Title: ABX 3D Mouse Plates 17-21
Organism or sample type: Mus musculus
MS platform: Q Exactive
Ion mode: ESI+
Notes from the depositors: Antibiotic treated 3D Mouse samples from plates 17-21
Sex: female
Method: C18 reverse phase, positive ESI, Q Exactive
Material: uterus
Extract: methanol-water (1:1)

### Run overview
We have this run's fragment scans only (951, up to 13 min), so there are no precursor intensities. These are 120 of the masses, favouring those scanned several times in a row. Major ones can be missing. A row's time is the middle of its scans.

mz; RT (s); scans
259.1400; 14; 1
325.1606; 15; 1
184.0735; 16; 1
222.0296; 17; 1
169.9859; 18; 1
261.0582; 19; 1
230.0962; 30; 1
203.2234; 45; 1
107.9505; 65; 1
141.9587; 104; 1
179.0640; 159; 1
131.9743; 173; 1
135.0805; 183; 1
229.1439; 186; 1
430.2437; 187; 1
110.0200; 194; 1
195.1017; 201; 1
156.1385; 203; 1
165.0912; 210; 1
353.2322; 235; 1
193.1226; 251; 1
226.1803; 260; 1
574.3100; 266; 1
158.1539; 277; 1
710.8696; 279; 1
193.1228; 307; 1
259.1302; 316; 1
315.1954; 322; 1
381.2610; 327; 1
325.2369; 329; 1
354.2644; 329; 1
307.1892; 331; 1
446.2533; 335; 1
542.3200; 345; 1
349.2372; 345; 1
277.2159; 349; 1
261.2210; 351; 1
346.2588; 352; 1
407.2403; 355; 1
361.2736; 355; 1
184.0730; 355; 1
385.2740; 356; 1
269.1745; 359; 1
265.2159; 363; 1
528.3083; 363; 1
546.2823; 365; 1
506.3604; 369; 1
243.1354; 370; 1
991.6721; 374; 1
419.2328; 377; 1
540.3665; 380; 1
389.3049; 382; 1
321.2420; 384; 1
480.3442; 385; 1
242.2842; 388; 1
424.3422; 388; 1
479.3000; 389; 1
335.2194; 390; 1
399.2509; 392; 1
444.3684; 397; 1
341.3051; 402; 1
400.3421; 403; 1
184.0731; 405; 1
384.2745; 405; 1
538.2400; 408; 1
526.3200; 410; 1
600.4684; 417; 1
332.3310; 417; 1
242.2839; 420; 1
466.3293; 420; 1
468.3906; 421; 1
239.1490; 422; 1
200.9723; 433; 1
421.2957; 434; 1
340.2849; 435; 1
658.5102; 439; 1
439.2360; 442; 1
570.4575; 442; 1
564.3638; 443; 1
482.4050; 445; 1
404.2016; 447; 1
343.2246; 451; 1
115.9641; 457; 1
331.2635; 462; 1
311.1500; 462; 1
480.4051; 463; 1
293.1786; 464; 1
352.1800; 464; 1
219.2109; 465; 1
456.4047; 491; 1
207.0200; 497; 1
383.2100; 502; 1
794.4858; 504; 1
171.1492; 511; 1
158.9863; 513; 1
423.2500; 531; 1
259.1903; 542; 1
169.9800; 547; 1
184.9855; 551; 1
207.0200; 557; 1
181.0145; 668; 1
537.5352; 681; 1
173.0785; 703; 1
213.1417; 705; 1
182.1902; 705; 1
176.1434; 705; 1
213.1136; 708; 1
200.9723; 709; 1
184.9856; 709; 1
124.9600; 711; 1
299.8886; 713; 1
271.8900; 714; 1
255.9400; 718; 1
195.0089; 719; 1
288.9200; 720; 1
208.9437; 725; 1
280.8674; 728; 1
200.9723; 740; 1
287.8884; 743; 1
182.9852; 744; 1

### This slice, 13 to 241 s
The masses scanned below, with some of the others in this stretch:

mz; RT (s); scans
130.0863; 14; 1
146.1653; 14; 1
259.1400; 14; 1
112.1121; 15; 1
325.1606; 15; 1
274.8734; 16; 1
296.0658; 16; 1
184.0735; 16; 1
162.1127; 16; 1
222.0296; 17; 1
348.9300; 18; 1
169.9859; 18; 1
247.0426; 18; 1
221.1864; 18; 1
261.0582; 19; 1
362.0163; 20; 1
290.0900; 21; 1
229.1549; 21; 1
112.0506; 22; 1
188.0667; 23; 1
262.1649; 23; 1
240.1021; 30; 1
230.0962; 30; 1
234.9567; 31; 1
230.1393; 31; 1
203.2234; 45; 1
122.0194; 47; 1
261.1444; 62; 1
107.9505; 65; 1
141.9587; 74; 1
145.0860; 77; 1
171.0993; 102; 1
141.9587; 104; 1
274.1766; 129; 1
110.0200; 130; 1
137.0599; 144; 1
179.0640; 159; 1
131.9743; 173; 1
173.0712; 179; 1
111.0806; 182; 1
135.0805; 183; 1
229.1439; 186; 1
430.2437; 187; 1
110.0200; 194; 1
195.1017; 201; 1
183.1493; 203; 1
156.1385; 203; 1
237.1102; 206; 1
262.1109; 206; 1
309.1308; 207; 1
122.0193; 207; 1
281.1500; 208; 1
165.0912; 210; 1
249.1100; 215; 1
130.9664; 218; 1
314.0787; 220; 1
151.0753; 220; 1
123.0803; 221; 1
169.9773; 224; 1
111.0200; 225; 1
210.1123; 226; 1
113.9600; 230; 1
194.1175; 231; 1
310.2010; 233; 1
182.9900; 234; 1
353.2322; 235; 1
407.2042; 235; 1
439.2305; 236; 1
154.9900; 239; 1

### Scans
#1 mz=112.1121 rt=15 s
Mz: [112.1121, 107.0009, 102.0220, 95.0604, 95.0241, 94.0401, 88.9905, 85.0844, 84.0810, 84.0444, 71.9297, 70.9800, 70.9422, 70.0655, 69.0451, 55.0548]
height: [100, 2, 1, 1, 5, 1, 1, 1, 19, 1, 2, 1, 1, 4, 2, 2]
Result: Composition C7H14N+; not identified further. May be an in-source fragment. Confidence 0.99.
Annotated peaks: 55.0548: C4H7+ loss of C3H7N | 70.0655: C4H8N+ loss of C3H6 | 84.0810: C5H10N+ loss of C2H4 | 112.1121: C7H14N+ (precursor)

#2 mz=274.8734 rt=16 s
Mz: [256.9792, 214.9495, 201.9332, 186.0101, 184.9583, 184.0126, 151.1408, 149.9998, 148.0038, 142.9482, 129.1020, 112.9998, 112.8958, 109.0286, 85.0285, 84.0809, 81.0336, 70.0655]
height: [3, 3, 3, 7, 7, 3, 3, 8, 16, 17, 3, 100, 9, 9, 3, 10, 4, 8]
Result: By mass alone: 70.0655 C4H8N+. Formula: undetermined. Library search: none.

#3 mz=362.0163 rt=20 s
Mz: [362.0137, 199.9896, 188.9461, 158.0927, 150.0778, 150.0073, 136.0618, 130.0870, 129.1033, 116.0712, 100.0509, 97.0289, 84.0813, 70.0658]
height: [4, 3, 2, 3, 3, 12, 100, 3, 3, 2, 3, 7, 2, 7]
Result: By mass alone: 136.0618 C5H6N5+, 97.0289 C5H5O2+, 70.0658 C4H8N+. Commonly read as 136.0618 (protonated adenine), though other structures fit. Ranked ion formulas (unconfirmed): C11H7F3N5O4S+ 0.16. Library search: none.

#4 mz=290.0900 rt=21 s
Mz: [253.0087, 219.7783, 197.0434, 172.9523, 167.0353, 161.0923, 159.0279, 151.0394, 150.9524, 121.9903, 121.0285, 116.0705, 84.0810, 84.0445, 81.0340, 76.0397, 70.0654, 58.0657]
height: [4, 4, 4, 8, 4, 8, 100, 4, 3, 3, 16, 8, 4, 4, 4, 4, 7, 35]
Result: By mass alone: 161.0923 C6H13N2O3+, 116.0705 C5H10NO2+, 70.0654 C4H8N+, 58.0657 C3H8N+. Formula: undetermined. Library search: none.

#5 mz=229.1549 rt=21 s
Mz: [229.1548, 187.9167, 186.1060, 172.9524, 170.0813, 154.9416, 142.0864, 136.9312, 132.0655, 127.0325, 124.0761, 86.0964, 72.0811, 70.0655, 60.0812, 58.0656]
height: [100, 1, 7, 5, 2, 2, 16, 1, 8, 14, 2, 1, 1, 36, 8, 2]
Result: Composition C11H21N2O3+; not identified further. Confidence 0.99. Likely class: Carboxylic acids and derivatives.
Annotated peaks: 58.0656: C3H8N+ | 60.0812: C3H10N+ | 70.0655: C4H8N+ | 72.0811: C4H10N+ | 124.0761: C7H10NO+ | 132.0655: C5H10NO3+ loss of C6H11N | 142.0864: C7H12NO2+ loss of C4H9NO | 170.0813: C8H12NO3+ loss of C3H9N | 229.1548: C11H21N2O3+ (precursor)

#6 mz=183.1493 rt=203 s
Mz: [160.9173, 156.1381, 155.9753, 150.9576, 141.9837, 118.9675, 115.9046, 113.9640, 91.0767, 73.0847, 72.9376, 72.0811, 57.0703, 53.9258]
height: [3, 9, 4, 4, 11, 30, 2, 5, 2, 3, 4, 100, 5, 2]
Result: Best ion formula, uncertain: C10H19N2O+. Confidence 0.85.
Annotated peaks: 57.0703: C4H9+ | 72.0811: C4H10N+ | 156.1381: C9H18NO+ loss of HCN

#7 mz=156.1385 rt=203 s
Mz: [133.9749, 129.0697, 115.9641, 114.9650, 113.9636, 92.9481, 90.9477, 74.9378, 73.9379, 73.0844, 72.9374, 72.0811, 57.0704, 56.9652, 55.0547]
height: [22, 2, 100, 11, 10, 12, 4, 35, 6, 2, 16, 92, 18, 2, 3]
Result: Likely formula C9H17NO ([M+H]+, ion C9H18NO+). Some main peaks are unassigned, so the spectrum may be mixed.

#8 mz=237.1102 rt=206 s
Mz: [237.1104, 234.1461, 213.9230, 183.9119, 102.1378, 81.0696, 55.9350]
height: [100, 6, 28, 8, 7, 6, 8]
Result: Reads as inorganic or metal-containing ion. Confidence 0.80.

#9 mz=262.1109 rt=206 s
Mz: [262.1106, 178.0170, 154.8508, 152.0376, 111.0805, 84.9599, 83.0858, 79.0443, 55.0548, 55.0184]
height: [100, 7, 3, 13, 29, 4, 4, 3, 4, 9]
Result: Ranked ion formulas (unconfirmed): C11H20NO4S+ 0.82. Assuming C11H20NO4S+: peaks explained: 178.0170 C5H8NO4S+, 152.0376 C4H10NO3S+, 111.0805 C7H11O+, 83.0858 C6H11+, 55.0548 C4H7+, 55.0184 C3H3O+. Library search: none.

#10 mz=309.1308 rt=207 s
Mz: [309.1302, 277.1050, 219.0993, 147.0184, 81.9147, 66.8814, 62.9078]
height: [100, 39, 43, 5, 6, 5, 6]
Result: Best ion formula, uncertain: C14H22NaO6+. Confidence 0.72.
Annotated peaks: 219.0993: C11H16NaO3+ loss of C3H6O3 | 277.1050: C13H18NaO5+ loss of CH4O | 309.1302: C14H22NaO6+ (precursor)

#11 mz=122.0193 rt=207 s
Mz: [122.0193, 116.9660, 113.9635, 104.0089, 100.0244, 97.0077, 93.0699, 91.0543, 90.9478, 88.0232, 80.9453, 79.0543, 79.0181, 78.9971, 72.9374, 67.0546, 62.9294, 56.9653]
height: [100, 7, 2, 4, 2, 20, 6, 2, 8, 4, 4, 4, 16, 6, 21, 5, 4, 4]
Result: Precursor loses H2O to 104.0089. Formula: undetermined. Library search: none.

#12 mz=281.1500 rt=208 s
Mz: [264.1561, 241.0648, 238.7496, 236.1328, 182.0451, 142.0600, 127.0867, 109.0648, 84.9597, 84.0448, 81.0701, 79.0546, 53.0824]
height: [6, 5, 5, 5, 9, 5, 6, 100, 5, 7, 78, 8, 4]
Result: Ranked ion formulas (unconfirmed): C14H21N2O4+ 0.59. Top candidate: [M+H]+ of C14H20N2O4. Assuming C14H21N2O4+: peaks explained: 182.0451 C8H8NO4+, 127.0867 C6H11N2O+, 109.0648 C7H9O+, 84.0448 C4H6NO+, 81.0701 C6H9+, 79.0546 C6H7+. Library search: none.

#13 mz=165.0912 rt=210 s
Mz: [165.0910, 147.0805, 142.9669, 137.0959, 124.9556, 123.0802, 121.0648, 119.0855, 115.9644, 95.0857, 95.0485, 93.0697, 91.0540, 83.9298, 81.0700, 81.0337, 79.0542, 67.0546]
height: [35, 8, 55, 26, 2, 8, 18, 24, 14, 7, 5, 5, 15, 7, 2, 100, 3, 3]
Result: Composition C10H13O2+; not identified further. Confidence 0.96.
Ranked candidates for C10H14O3 [M+H-H2O]+: 5-(furan-2-yl)-3-methylpentanoic acid, CC(CCc1ccco1)CC(=O)O (24%) | 6-(furan-2-yl)hexanoic acid, O=C(O)CCCCCc1ccco1 (4%) | not listed (72%)
Annotated peaks: 81.0337: C5H5O+ loss of C5H8O | 91.0540: C7H7+ loss of C3H6O2 | 93.0697: C7H9+ loss of C3H4O2 | 95.0485: C6H7O+ loss of C4H6O | 95.0857: C7H11+ loss of C3H2O2 | 119.0855: C9H11+ loss of CH2O2 | 121.0648: C8H9O+ loss of C2H4O | 123.0802: C8H11O+ loss of C2H2O | 137.0959: C9H13O+ loss of CO | 147.0805: C10H11O+ loss of H2O | 165.0910: C10H13O2+ (precursor)

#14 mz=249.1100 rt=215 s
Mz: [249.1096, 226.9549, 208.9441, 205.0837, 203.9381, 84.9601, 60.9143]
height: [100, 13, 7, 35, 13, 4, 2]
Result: Reads as inorganic or metal-containing ion. This scan alone may not settle the call. Confidence 0.78.

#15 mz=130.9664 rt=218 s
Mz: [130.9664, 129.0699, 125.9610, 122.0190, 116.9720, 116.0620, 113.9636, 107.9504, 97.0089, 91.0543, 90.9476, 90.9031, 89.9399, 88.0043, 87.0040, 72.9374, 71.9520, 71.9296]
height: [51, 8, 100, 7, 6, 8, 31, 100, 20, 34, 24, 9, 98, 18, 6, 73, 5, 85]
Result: Probably not a sample metabolite as such: iron adduct ion, FeC2H5NO2+. Confidence 0.97.

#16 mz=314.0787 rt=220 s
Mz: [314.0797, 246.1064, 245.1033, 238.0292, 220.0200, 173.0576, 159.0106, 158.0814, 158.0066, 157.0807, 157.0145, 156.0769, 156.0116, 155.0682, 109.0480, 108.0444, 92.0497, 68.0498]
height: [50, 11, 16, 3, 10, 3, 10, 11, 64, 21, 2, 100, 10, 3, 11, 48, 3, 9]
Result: By mass alone: 156.0769 C6H10N3O2+, 108.0444 C6H6NO+, 68.0498 C4H6N+. Formula: undetermined. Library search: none.

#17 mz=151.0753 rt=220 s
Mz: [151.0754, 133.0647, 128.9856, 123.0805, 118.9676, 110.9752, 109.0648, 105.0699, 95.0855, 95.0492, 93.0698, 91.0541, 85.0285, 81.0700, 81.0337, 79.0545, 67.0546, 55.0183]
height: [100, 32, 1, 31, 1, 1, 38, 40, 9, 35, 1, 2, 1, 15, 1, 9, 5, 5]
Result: Composition C9H11O2+; not identified further. Confidence 1.00.
Annotated peaks: 55.0183: C3H3O+ loss of C6H8O | 67.0546: C5H7+ loss of C4H4O2 | 79.0545: C6H7+ loss of C3H4O2 | 81.0700: C6H9+ loss of C3H2O2 | 91.0541: C7H7+ loss of C2H4O2 | 95.0492: C6H7O+ loss of C3H4O | 95.0855: C7H11+ loss of C2O2 | 105.0699: C8H9+ loss of CH2O2 | 109.0648: C7H9O+ loss of C2H2O | 123.0805: C8H11O+ loss of CO | 133.0647: C9H9O+ loss of H2O | 151.0754: C9H11O2+ (precursor)

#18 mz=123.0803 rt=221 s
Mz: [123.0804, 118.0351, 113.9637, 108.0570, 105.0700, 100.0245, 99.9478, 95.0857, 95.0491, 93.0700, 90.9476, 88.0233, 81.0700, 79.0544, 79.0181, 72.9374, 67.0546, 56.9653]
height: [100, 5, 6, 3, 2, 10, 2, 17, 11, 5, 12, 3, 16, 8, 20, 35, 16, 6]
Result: Likely formula C8H10O ([M+H]+, ion C8H11O+). Confidence 0.98.
Annotated peaks: 67.0546: C5H7+ loss of C3H4O | 79.0181: C5H3O+ loss of C3H8 | 79.0544: C6H7+ loss of C2H4O | 81.0700: C6H9+ loss of C2H2O | 93.0700: C7H9+ loss of CH2O | 95.0491: C6H7O+ loss of C2H4 | 95.0857: C7H11+ loss of CO | 105.0700: C8H9+ loss of H2O | 123.0804: C8H11O+ (precursor)

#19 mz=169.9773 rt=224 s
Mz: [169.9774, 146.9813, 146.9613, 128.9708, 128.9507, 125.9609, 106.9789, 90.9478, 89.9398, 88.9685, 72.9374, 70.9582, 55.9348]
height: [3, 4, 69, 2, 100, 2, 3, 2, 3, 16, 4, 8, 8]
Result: Reads as inorganic or metal-containing ion. Confidence 0.80.

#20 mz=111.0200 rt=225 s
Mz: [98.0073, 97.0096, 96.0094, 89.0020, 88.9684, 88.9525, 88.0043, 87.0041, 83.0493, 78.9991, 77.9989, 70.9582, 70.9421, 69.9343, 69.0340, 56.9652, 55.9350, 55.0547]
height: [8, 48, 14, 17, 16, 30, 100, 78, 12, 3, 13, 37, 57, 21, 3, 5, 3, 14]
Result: Formula: undetermined. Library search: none.

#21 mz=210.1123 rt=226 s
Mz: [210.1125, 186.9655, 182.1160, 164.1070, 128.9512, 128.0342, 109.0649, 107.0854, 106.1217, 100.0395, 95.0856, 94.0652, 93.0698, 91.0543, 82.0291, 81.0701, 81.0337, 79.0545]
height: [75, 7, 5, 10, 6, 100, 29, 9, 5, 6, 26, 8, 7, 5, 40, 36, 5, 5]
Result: Composition C11H16NO3+; not identified further. Confidence 0.99.
Annotated peaks: 79.0545: C6H7+ | 81.0337: C5H5O+ | 81.0701: C6H9+ | 82.0291: C4H4NO+ | 91.0543: C7H7+ | 93.0698: C7H9+ | 94.0652: C6H8N+ | 95.0856: C7H11+ | 100.0395: C4H6NO2+ | 107.0854: C8H11+ | 109.0649: C7H9O+ | 128.0342: C5H6NO3+ loss of C6H10 | 164.1070: C10H14NO+ loss of CH2O2 | 210.1125: C11H16NO3+ (precursor)

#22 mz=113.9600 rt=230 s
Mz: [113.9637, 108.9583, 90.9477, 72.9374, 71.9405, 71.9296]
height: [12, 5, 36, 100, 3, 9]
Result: Reads as inorganic or metal-containing ion. Confidence 0.80.

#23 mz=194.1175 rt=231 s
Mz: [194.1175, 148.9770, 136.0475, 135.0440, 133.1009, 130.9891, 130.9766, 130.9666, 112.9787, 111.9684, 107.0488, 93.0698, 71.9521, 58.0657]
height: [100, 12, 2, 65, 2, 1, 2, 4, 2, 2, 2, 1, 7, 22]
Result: Composition C11H16NO2+; not identified further. This scan alone may not settle the call. Confidence 0.97.
Ranked candidates for C11H16NO2 [M]+: (4-carboxyphenyl)methyl-trimethylazanium, C[N+](C)(C)Cc1ccc(C(=O)O)cc1 (47%) | not listed (53%)
Annotated peaks: 58.0657: C3H8N+ | 135.0440: C8H7O2+ loss of C3H9N | 194.1175: C11H16NO2+ (precursor)

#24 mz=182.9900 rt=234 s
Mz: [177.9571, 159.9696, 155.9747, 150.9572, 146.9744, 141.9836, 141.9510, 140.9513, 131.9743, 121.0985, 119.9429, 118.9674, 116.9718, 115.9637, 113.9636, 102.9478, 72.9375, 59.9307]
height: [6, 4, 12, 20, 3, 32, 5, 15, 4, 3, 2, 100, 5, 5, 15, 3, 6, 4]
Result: Reads as inorganic or metal-containing ion. Confidence 0.80.

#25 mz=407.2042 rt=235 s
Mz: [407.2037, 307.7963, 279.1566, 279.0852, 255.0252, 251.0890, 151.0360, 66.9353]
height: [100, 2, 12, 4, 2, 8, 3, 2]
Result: Best ion formula, uncertain: C20H32NaO7+. Confidence 0.72.
Annotated peaks: 151.0360: C6H8NaO3+ | 251.0890: C11H16NaO5+ | 279.0852: C12H16NaO6+ | 279.1566: C14H24NaO4+ | 407.2037: C20H32NaO7+ (precursor)

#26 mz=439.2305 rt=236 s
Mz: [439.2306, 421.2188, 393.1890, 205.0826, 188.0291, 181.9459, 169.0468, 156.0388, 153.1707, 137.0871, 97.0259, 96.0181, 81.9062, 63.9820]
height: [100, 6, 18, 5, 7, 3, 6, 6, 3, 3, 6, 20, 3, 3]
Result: Likely formula C21H36O8 ([M+Na]+, ion C21H36NaO8+). Confidence 0.82.
Annotated peaks: 97.0259: C3H6NaO2+ | 169.0468: C6H10NaO4+ | 393.1890: C19H30NaO7+ loss of C2H6O | 421.2188: C21H34NaO7+ loss of H2O | 439.2306: C21H36NaO8+ (precursor)

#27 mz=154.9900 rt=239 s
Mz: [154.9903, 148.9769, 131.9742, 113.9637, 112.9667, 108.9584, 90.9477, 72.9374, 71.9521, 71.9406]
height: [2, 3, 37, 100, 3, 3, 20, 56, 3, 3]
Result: Reads as inorganic or metal-containing ion. Confidence 0.80.

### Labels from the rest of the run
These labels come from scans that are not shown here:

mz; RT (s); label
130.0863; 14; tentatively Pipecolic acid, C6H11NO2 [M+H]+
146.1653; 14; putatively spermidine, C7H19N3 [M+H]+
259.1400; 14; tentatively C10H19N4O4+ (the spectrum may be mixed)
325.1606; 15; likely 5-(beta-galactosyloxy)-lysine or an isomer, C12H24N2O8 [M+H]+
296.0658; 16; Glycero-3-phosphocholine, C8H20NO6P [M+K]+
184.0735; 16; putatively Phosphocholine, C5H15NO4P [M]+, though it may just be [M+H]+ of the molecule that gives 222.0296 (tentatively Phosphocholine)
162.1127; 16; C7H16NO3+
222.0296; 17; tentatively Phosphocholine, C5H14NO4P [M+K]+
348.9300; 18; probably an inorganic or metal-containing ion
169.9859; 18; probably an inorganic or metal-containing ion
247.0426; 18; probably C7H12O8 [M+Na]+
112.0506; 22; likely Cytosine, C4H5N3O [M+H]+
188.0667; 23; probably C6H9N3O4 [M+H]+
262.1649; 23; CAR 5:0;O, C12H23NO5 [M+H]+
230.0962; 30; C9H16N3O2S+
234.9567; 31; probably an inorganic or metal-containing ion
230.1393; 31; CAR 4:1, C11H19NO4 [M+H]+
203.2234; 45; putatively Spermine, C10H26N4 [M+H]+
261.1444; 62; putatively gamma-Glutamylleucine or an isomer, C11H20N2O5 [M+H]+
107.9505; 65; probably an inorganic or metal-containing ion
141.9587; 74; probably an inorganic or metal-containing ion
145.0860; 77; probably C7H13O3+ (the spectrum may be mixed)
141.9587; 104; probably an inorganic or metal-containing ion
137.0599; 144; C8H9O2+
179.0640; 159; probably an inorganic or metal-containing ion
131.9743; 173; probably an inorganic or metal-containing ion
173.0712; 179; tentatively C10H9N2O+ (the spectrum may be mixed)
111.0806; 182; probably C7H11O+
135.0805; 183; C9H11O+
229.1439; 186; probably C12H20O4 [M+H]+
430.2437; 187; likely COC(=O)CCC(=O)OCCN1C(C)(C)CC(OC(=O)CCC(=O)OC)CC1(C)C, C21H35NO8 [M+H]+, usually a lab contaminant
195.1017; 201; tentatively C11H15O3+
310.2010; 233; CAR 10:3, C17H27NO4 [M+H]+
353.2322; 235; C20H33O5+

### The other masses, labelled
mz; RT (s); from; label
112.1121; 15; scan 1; C7H14N+
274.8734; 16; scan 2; not assigned
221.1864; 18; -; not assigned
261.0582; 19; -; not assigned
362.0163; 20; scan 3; not assigned
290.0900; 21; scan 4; not assigned
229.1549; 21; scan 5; C11H21N2O3+
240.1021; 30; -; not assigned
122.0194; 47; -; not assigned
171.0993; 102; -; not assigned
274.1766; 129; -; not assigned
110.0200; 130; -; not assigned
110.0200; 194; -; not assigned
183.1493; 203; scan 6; tentatively C10H19N2O+
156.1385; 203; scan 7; probably C9H17NO [M+H]+ (the spectrum may be mixed)
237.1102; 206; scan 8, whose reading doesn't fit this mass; not assigned
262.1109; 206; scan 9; not assigned
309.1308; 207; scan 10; tentatively C14H22NaO6+
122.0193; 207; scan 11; not assigned
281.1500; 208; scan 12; not assigned
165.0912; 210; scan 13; C10H13O2+
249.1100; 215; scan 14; probably an inorganic or metal-containing ion
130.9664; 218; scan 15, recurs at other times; probably an iron adduct ion (perhaps background, or a peak's tail)
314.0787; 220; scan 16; not assigned
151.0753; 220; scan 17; C9H11O2+
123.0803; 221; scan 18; probably C8H10O [M+H]+
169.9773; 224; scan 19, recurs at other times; probably an inorganic or metal-containing ion (perhaps background, or a peak's tail)
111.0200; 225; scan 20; not assigned
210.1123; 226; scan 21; C11H16NO3+
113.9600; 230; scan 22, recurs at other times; probably an inorganic or metal-containing ion (perhaps background, or a peak's tail)
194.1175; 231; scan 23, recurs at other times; probably C11H16NO2+ (perhaps background, or a peak's tail)
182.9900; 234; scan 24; probably an inorganic or metal-containing ion
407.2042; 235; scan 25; tentatively C20H32NaO7+
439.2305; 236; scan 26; probably C21H36O8 [M+Na]+
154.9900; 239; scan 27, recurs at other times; probably an inorganic or metal-containing ion (perhaps background, or a peak's tail)